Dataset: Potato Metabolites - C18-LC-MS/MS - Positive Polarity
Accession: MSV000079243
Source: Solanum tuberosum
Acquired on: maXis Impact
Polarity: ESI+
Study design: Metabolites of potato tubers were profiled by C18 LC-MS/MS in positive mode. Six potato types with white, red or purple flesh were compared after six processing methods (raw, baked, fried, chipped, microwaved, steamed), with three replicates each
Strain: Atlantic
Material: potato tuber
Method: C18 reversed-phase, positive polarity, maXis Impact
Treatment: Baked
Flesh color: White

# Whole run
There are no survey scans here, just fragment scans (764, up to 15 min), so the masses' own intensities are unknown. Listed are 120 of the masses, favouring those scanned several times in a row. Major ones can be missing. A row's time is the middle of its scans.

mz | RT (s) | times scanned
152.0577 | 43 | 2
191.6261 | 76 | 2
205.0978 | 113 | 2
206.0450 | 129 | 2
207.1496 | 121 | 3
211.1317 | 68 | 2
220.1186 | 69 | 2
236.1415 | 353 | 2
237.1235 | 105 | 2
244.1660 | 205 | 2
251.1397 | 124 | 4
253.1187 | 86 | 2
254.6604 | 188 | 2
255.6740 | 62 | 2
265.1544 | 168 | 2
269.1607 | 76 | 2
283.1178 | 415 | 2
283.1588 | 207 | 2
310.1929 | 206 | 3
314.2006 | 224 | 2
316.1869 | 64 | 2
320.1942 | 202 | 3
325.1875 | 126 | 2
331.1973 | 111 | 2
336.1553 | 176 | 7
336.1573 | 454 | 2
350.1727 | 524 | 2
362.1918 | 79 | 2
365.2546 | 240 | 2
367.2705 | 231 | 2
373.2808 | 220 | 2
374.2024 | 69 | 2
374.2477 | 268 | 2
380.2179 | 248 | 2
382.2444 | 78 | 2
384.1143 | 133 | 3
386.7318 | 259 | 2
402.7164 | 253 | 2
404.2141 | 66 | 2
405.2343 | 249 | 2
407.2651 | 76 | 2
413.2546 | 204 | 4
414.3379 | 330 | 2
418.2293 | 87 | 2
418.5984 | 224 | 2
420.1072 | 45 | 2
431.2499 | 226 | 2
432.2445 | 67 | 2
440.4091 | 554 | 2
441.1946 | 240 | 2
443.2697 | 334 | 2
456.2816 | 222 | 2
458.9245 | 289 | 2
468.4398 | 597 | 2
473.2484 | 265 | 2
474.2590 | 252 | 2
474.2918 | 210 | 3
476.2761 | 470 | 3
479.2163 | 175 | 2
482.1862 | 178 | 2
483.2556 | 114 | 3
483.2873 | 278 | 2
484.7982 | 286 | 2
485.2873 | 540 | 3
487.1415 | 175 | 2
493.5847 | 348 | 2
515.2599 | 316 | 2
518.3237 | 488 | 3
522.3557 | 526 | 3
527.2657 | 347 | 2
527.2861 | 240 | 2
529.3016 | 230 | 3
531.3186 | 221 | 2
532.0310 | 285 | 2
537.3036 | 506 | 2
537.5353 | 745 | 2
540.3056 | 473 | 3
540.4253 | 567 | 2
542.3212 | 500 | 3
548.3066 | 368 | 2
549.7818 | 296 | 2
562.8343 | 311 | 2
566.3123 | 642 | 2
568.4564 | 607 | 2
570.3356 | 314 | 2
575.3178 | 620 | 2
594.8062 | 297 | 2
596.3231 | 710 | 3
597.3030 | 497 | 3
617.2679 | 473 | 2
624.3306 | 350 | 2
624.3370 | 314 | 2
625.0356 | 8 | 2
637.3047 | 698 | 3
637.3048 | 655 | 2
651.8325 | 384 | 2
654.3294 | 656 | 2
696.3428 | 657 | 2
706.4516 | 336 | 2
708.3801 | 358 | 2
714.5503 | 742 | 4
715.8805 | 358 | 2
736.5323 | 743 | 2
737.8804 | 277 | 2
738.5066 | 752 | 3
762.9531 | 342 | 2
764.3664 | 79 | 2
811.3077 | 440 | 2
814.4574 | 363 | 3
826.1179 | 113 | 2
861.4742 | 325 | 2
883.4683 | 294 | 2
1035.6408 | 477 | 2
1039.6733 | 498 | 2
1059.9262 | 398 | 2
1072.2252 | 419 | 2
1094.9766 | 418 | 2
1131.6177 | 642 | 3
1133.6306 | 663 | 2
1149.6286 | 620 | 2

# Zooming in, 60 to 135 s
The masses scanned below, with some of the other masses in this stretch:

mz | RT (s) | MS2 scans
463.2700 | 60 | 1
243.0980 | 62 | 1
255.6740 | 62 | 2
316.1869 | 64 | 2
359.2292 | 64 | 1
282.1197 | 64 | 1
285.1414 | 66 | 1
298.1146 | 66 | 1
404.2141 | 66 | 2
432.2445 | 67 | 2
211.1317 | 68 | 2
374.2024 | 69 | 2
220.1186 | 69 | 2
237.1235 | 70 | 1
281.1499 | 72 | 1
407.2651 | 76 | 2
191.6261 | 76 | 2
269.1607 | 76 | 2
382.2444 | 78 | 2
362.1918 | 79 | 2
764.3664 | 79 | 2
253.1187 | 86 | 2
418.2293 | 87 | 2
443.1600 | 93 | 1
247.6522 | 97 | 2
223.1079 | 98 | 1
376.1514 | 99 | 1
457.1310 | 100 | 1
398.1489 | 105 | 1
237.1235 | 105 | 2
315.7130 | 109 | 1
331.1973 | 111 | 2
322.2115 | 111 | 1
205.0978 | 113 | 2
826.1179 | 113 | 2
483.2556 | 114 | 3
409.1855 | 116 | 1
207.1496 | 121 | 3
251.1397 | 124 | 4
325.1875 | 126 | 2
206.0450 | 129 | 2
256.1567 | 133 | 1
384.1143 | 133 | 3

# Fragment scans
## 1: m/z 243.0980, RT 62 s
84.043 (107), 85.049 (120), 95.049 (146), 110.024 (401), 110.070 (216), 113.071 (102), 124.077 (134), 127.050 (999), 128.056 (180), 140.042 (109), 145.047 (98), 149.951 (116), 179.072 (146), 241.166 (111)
The ion is C10H15N2O5+. Estimated probability 0.98.
Peaks: 84.043 = C4H6NO+; 95.049 = C6H7O+; 110.024 = C5H4NO2+; 113.071 = C5H9N2O+; 124.077 = C7H10NO+; 127.050 = C5H7N2O2+
Structure candidates for C10H14N2O5 [M+H]+, most likely first: Thymidine, Cc1cn(C2CC(O)C(CO)O2)c(=O)[nH]c1=O 0.26; COCC1OCC(n2cc(C)c(=O)[nH]c2=O)O1 0.05; Cc1cn(CC2COC(CO)O2)c(=O)[nH]c1=O 0.04; Cc1cn(C2CC(O)C(O)CO2)c(=O)[nH]c1=O 0.04; something else 0.61

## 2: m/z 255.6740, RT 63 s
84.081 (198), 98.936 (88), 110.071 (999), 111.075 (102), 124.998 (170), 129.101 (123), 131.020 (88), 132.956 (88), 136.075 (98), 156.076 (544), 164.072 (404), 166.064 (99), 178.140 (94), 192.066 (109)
No annotation.

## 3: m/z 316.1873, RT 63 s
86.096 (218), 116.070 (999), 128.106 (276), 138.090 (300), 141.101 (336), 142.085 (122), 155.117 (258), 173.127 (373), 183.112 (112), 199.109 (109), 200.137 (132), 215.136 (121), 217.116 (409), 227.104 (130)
C14H26N3O5+; most likely C14H25N3O5 as [M+H]+. No structure assigned. Estimated probability 0.99.
Peaks: 86.096 = C5H12N+; 116.070 = C5H10NO2+; 128.106 = C7H14NO+; 138.090 = C8H12NO+; 141.101 = C7H13N2O+; 142.085 = C7H12NO2+; 155.117 = C8H15N2O+; 173.127 = C8H17N2O2+; 183.112 = C9H15N2O2+; 199.109 = C9H15N2O3+; 217.116 = C9H17N2O4+ loss of C5H9NO; 227.104 = C10H15N2O4+ loss of C4H11NO
Structure candidates for C14H25N3O5 [M+H]+, most likely first: Val-Thr-Pro, CC(C)C(N)C(=O)NC(C(=O)N1CCCC1C(=O)O)C(C)O 0.45; Thr-Val-Pro, CC(C)C(NC(=O)C(N)C(C)O)C(=O)N1CCCC1C(=O)O 0.05; Leu-Ser-Pro, CC(C)CC(N)C(=O)NC(CO)C(=O)N1CCCC1C(=O)O 0.04; something else 0.46

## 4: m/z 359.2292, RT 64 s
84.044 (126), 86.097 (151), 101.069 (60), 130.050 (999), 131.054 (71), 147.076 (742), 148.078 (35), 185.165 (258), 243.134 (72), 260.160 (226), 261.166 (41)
Tentatively Val-Ile-Gln, CCC(C)C(NC(=O)C(N)C(C)C)C(=O)NC(CCC(N)=O)C(=O)O or a related isomer (C16H30N4O5, [M+H]+). Estimated probability 0.50. Likely class: Polypeptides.
Peaks: 84.044 = C4H6NO+; 86.097 = C5H12N+; 130.050 = C5H8NO3+; 147.076 = C5H11N2O3+; 185.165 = C10H21N2O+; 243.134 = C11H19N2O4+; 260.160 = C11H22N3O4+ loss of C5H9NO

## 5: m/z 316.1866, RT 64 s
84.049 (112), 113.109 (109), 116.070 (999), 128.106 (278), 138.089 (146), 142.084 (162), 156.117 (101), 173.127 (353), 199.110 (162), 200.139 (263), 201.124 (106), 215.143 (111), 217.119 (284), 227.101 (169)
C14H26N3O5+; most likely C14H25N3O5 as [M+H]+. No structure assigned. Estimated probability 0.84.
Peaks: 116.070 = C5H10NO2+; 128.106 = C7H14NO+; 138.089 = C3H12N3O3+; 173.127 = C8H17N2O2+; 200.139 = C9H18N3O2+; 201.124 = C9H17N2O3+; 217.119 = C9H17N2O4+ loss of C5H9NO; 227.101 = C10H15N2O4+ loss of C4H11NO
Structure candidates for C14H25N3O5 [M+H]+, most likely first: Thr-Val-Pro, CC(C)C(NC(=O)C(N)C(C)O)C(=O)N1CCCC1C(=O)O 0.22; Ser-Ile-Pro, CCC(C)C(NC(=O)C(N)CO)C(=O)N1CCCC1C(=O)O 0.10; Ser-Leu-Pro, CC(C)CC(NC(=O)C(N)CO)C(=O)N1CCCC1C(=O)O 0.10; Val-Thr-Pro, CC(C)C(N)C(=O)NC(C(=O)N1CCCC1C(=O)O)C(C)O 0.07; Leu-Ser-Pro, CC(C)CC(N)C(=O)NC(CO)C(=O)N1CCCC1C(=O)O 0.06; something else 0.45

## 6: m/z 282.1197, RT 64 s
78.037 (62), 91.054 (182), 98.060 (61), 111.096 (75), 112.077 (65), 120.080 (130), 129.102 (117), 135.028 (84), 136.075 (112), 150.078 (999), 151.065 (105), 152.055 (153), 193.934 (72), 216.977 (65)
Ion formula probably C11H16N5O4+. Estimated probability 0.84. Likely class: Purine nucleosides.
Peaks: 91.054 = C7H7+; 98.060 = C5H8NO+; 112.077 = C6H10NO+; 136.075 = C8H10NO+; 150.078 = C6H8N5+

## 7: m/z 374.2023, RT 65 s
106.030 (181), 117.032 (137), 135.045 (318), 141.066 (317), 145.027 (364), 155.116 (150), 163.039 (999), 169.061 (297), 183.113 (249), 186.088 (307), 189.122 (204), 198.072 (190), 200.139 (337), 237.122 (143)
No annotation.

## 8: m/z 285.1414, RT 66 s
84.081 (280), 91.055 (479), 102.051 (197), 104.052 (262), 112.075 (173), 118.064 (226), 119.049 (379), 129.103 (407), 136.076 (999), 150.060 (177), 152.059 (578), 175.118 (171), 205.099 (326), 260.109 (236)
Fragments with one fitting formula: 91.055 C7H7+, 84.081 C5H10N+.

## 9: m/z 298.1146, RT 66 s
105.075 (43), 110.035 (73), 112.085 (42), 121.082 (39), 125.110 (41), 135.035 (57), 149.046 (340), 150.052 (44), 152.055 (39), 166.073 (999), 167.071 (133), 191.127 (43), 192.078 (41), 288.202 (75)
The ion is C11H16N5O5+. Estimated probability 0.99. Likely class: Purine nucleosides.
Peaks: 110.035 = C4H4N3O+; 166.073 = C6H8N5O+; 192.078 = C9H10N3O2+

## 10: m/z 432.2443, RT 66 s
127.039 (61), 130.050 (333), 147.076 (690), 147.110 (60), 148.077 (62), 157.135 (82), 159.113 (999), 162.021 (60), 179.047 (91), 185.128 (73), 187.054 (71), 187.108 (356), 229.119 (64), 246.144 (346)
C18H34N5O7+; most likely C18H33N5O7 as [M+H]+. No structure assigned. Estimated probability 0.95. Likely class: Carboxylic acids and derivatives.
Peaks: 127.039 = C6H7O3+; 130.050 = C5H8NO3+; 147.076 = C5H11N2O3+; 159.113 = C7H15N2O2+; 185.128 = C9H17N2O2+; 187.108 = C8H15N2O3+; 229.119 = C10H17N2O4+; 246.144 = C10H20N3O4+
Structure candidates for C18H33N5O7 [M+H]+, most likely first: CC(C)C(NC(=O)C(N)CO)C(=O)NC(C(=O)NC(CCC(N)=O)C(=O)O)C(C)C (in silico) 0.17; something else 0.83

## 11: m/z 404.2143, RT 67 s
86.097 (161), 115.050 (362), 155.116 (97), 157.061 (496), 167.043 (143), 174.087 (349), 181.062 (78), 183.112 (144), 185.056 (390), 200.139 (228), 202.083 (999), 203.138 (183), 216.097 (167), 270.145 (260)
C16H30N5O7+; most likely C16H29N5O7 as [M+H]+. No structure assigned. Estimated probability 0.98.
Peaks: 86.097 = C5H12N+; 115.050 = C4H7N2O2+; 157.061 = C6H9N2O3+; 174.087 = C6H12N3O3+; 181.062 = C8H9N2O3+; 183.112 = C9H15N2O2+; 185.056 = C7H9N2O4+; 200.139 = C9H18N3O2+; 202.083 = C7H12N3O4+; 203.138 = C9H19N2O3+; 216.097 = C8H14N3O4+; 270.145 = C12H20N3O4+
Structure candidates for C16H29N5O7 [M+H]+, most likely first: CC(C)CC(NC(=O)C(CC(N)=O)NC(=O)C(N)CO)C(=O)NC(C)C(=O)O (in silico) 0.12; CCC(C)C(NC(=O)C(CC(N)=O)NC(=O)C(N)CO)C(=O)NC(C)C(=O)O (in silico) 0.04; something else 0.84

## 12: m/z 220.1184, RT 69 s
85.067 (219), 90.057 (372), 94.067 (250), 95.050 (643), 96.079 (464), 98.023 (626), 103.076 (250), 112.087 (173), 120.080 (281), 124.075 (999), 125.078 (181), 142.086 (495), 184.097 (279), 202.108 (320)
Tentatively pantothenic acid, CC(C)(CO)C(O)C(=O)NCCC(=O)O (C9H17NO5, [M+H]+). Estimated probability 0.56.
Peaks: 95.050 = C6H7O+; 98.023 = C4H4NO2+; 103.076 = C5H11O2+; 124.075 = C7H10NO+; 142.086 = C7H12NO2+ loss of C2H6O3; 184.097 = C9H14NO3+ loss of 2 H2O; 202.108 = C9H16NO4+ loss of H2O
Structure candidates for C9H17NO5 [M+H]+, most likely first: pantothenic acid, CC(C)(CO)C(O)C(=O)NCCC(=O)O 0.56; 3-[(2,4-dihydroxy-4-methylpentanoyl)amino]propanoic acid, CC(C)(O)CC(O)C(=O)NCCC(=O)O 0.04; something else 0.40

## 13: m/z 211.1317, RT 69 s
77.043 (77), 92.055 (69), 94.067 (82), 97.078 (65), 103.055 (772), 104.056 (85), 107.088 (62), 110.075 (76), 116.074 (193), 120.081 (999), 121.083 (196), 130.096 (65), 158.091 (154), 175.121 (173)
Unknown.

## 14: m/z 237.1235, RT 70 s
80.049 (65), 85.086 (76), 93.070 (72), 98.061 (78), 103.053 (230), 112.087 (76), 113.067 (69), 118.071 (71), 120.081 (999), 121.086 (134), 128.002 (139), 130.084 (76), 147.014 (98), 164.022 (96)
C12H17N2O3+; most likely C12H16N2O3 as [M+H]+. No structure assigned. Estimated probability 0.81. Likely class: Carboxylic acids and derivatives.
Peaks: 80.049 = C5H6N+; 93.070 = C7H9+; 98.061 = C5H8NO+; 103.053 = C8H7+

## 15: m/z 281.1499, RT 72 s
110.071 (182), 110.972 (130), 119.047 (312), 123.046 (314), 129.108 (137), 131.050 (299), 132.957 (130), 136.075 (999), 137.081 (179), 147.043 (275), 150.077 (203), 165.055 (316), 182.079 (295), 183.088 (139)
C14H21N2O4+; most likely C14H20N2O4 as [M+H]+. No structure assigned.

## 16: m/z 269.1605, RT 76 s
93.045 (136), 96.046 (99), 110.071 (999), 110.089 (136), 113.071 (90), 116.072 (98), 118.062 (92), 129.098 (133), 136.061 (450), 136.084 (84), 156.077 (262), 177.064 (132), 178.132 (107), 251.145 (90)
C12H21N4O3+; most likely C12H20N4O3 as [M+H]+. No structure assigned. Estimated probability 0.78. Likely class: Carboxylic acids and derivatives.
Peaks: 93.045 = C5H5N2+; 110.071 = C5H8N3+; 113.071 = C5H9N2O+; 116.072 = C5H10NO2+; 118.062 = C3H8N3O2+; 156.077 = C6H10N3O2+
Structure candidates for C12H20N4O3 [M+H]+, most likely first: Histidinyl-Leucine, CC(C)CC(NC(=O)C(N)Cc1c[nH]cn1)C(=O)O 0.20; Histidinyl-Isoleucine, CCC(C)C(NC(=O)C(N)Cc1c[nH]cn1)C(=O)O 0.13; something else 0.67

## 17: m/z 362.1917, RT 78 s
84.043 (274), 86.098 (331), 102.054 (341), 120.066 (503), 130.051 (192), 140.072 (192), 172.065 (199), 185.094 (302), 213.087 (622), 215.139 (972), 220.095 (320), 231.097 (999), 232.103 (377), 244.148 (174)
C15H28N3O7+; most likely C15H27N3O7 as [M+H]+. No structure assigned. Estimated probability 0.81.
Peaks: 86.098 = C5H12N+; 102.054 = C4H8NO2+; 130.051 = C5H8NO3+; 213.087 = C9H13N2O4+; 215.139 = C10H19N2O3+; 231.097 = C9H15N2O5+
Structure candidates for C15H27N3O7 [M+H]+, most likely first: Leu-Glu-Thr, CC(C)CC(N)C(=O)NC(CCC(=O)O)C(=O)NC(C(=O)O)C(C)O 0.32; Ile-Glu-Thr, CCC(C)C(N)C(=O)NC(CCC(=O)O)C(=O)NC(C(=O)O)C(C)O 0.14; Leu-Thr-Glu, CC(C)CC(N)C(=O)NC(C(=O)NC(CCC(=O)O)C(=O)O)C(C)O 0.05; Glu-Ile-Thr, CCC(C)C(NC(=O)C(N)CCC(=O)O)C(=O)NC(C(=O)O)C(C)O 0.04; something else 0.45

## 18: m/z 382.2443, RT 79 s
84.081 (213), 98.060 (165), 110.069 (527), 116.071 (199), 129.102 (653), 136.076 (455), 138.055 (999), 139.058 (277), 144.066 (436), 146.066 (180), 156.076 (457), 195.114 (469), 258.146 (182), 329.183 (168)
Fragments with one fitting formula: 116.071 C5H10NO2+, 84.081 C5H10N+.

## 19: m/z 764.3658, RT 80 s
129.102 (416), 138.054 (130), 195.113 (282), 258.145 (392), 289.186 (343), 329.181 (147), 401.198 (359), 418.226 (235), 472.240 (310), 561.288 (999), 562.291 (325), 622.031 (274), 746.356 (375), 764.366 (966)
Tentatively CC(=O)NC1C(O)OC(CO)C(O)C1OC(C)C(=O)NC(C)C(=O)NC(CCC(=O)NC(CCCCN)C(=O)NC(C)C(=O)NC(C)C(=O)O)C(=O)O or a related isomer (C31H53N7O15, [M+H]+). Estimated probability 0.53. Likely class: Polypeptides.
Peaks: 195.113 = C10H15N2O2+; 289.186 = C12H25N4O4+; 561.288 = C23H41N6O10+; 746.356 = C31H52N7O14+ loss of H2O; 764.366 = precursor
Structure candidates for C31H53N7O15 [M+H]+, most likely first: CC(=O)NC1C(O)OC(CO)C(O)C1OC(C)C(=O)NC(C)C(=O)NC(CCC(=O)NC(CCCCN)C(=O)NC(C)C(=O)NC(C)C(=O)O)C(=O)O 0.42; something else 0.58

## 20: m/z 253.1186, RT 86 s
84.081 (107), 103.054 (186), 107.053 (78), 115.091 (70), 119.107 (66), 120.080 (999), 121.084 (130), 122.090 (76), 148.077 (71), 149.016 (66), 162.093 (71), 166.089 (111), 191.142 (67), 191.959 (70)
C12H17N2O4+; most likely C12H16N2O4 as [M+H]+. No structure assigned. Estimated probability 0.80. Likely class: Carboxylic acids and derivatives.
Peaks: 84.081 = C5H10N+; 103.054 = C8H7+

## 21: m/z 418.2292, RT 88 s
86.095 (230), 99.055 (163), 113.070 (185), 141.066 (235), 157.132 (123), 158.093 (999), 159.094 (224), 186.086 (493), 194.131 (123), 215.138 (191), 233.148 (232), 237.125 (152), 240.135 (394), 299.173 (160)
Fragments with one fitting formula: 86.095 C5H12N+.

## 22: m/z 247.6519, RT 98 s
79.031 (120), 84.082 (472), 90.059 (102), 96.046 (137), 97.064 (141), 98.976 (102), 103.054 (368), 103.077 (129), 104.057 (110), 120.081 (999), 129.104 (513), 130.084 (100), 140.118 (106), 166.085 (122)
No confident match or formula.

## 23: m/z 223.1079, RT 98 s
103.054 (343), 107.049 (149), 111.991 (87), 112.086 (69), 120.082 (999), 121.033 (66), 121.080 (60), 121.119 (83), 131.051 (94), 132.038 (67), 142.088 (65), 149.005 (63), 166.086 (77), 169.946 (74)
C11H15N2O3+; most likely C11H14N2O3 as [M+H]+. No structure assigned. Estimated probability 0.92. Likely class: Carboxylic acids and derivatives.
Peaks: 103.054 = C8H7+; 107.049 = C7H7O+; 142.088 = C7H12NO2+ loss of C4H3NO; 166.086 = C9H12NO2+ loss of C2H3NO
Structure candidates for C11H14N2O3 [M+H]+, most likely first: Glycyl-phenylalanine, NCC(=O)NC(Cc1ccccc1)C(=O)O 0.26; something else 0.74

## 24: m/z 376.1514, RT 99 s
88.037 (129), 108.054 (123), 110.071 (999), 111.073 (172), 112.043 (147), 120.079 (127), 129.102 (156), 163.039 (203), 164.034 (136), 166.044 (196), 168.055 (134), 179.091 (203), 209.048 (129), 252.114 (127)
No annotation.

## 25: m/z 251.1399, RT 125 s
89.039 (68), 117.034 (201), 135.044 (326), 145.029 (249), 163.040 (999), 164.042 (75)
Likely Caffeoyl putrescin, NCCCCNC(=O)C=Cc1ccc(O)c(O)c1 (C13H18N2O3, [M+H]+). Estimated probability 0.88.
Peaks: 89.039 = C7H5+; 117.034 = C8H5O+; 135.044 = C8H7O2+; 163.040 = C9H7O3+ caffeoyl acylium
Structure candidates for C13H18N2O3 [M+H]+, most likely first: Caffeoyl putrescin, NCCCCNC(=O)C=Cc1ccc(O)c(O)c1 0.88; something else 0.12

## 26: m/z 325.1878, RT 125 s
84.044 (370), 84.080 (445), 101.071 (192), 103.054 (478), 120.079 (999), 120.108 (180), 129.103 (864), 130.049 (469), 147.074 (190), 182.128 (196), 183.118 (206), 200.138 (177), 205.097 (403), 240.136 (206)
Tentative formulas, best first: C15H25N4O4+, score 0.13. Fragments with one fitting formula: 101.071 C4H9N2O+, 84.080 C5H10N+, 84.044 C4H6NO+.

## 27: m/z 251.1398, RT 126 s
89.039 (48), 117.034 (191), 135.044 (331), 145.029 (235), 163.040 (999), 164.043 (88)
Likely Caffeoyl putrescin, NCCCCNC(=O)C=Cc1ccc(O)c(O)c1 (C13H18N2O3, [M+H]+). Estimated probability 0.88.
Peaks: 89.039 = C7H5+; 117.034 = C8H5O+; 135.044 = C8H7O2+; 163.040 = C9H7O3+ caffeoyl acylium
Structure candidates for C13H18N2O3 [M+H]+, most likely first: Caffeoyl putrescin, NCCCCNC(=O)C=Cc1ccc(O)c(O)c1 0.88; something else 0.12

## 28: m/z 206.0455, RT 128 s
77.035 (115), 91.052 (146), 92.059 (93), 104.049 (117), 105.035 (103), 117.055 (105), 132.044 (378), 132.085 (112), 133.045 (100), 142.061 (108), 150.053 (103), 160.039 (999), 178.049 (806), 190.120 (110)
C10H8NO4+; most likely C10H7NO4 as [M+H]+. No structure assigned. Estimated probability 0.90.
Peaks: 104.049 = C7H6N+; 105.035 = C7H5O+; 132.044 = C8H6NO+ loss of C2H2O3; 160.039 = C9H6NO2+ loss of CH2O2; 178.049 = C9H8NO3+ loss of CO
Structure candidates for C10H7NO4 [M+H]+, most likely first: 6-hydroxykynurenic acid, O=C(O)c1cc(=O)c2cc(O)ccc2[nH]1 0.23; xanthurenic acid, O=C(O)c1cc(O)c2cccc(O)c2n1 0.04; something else 0.73

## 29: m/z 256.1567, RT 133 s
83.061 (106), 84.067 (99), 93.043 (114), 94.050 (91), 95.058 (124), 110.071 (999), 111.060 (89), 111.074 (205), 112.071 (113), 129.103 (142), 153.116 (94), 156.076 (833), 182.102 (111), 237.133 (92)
Fragments with one fitting formula: 83.061 C4H7N2+.

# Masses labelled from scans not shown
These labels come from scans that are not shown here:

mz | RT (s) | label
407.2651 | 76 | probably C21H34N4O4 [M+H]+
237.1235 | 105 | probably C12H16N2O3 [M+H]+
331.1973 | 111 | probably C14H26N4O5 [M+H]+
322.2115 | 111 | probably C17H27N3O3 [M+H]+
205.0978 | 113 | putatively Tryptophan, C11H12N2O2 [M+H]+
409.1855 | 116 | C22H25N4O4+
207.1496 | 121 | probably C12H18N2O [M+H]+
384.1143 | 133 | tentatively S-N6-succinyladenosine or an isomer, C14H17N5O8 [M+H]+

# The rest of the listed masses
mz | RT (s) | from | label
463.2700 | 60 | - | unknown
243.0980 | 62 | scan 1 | C10H15N2O5+
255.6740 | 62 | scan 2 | unknown
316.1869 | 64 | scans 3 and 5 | probably C14H25N3O5 [M+H]+
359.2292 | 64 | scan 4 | tentatively Val-Ile-Gln or an isomer, C16H30N4O5 [M+H]+
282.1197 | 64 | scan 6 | tentatively C11H16N5O4+
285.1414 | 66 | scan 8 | unknown
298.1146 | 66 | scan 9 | C11H16N5O5+
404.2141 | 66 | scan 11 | probably C16H29N5O7 [M+H]+
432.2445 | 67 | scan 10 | probably C18H33N5O7 [M+H]+
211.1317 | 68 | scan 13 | unknown
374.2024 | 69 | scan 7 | unknown
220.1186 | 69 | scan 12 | tentatively pantothenic acid, C9H17NO5 [M+H]+
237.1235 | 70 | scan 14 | probably C12H16N2O3 [M+H]+
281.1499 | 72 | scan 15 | probably C14H20N2O4 [M+H]+
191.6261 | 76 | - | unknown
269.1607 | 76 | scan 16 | probably C12H20N4O3 [M+H]+
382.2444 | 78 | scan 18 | unknown
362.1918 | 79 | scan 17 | probably C15H27N3O7 [M+H]+
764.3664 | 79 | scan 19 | tentatively CC(=O)NC1C(O)OC(CO)C(O)C1OC(C)C(=O)NC(C)C(=O)NC(CCC(=O)NC(CCCCN)C(=O)NC(C)C(=O)NC(C)C(=O)O)C(=O)O or an isomer, C31H53N7O15 [M+H]+
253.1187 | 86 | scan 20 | probably C12H16N2O4 [M+H]+
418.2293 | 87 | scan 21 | unknown
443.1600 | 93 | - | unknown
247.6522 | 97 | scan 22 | unknown
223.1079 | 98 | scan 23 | probably C11H14N2O3 [M+H]+
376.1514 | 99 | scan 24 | unknown
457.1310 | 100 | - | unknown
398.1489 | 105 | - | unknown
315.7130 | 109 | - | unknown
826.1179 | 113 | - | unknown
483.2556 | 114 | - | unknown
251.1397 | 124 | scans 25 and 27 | likely Caffeoyl putrescin, C13H18N2O3 [M+H]+
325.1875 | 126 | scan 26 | unknown
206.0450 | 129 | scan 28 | probably C10H7NO4 [M+H]+
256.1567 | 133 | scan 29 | unknown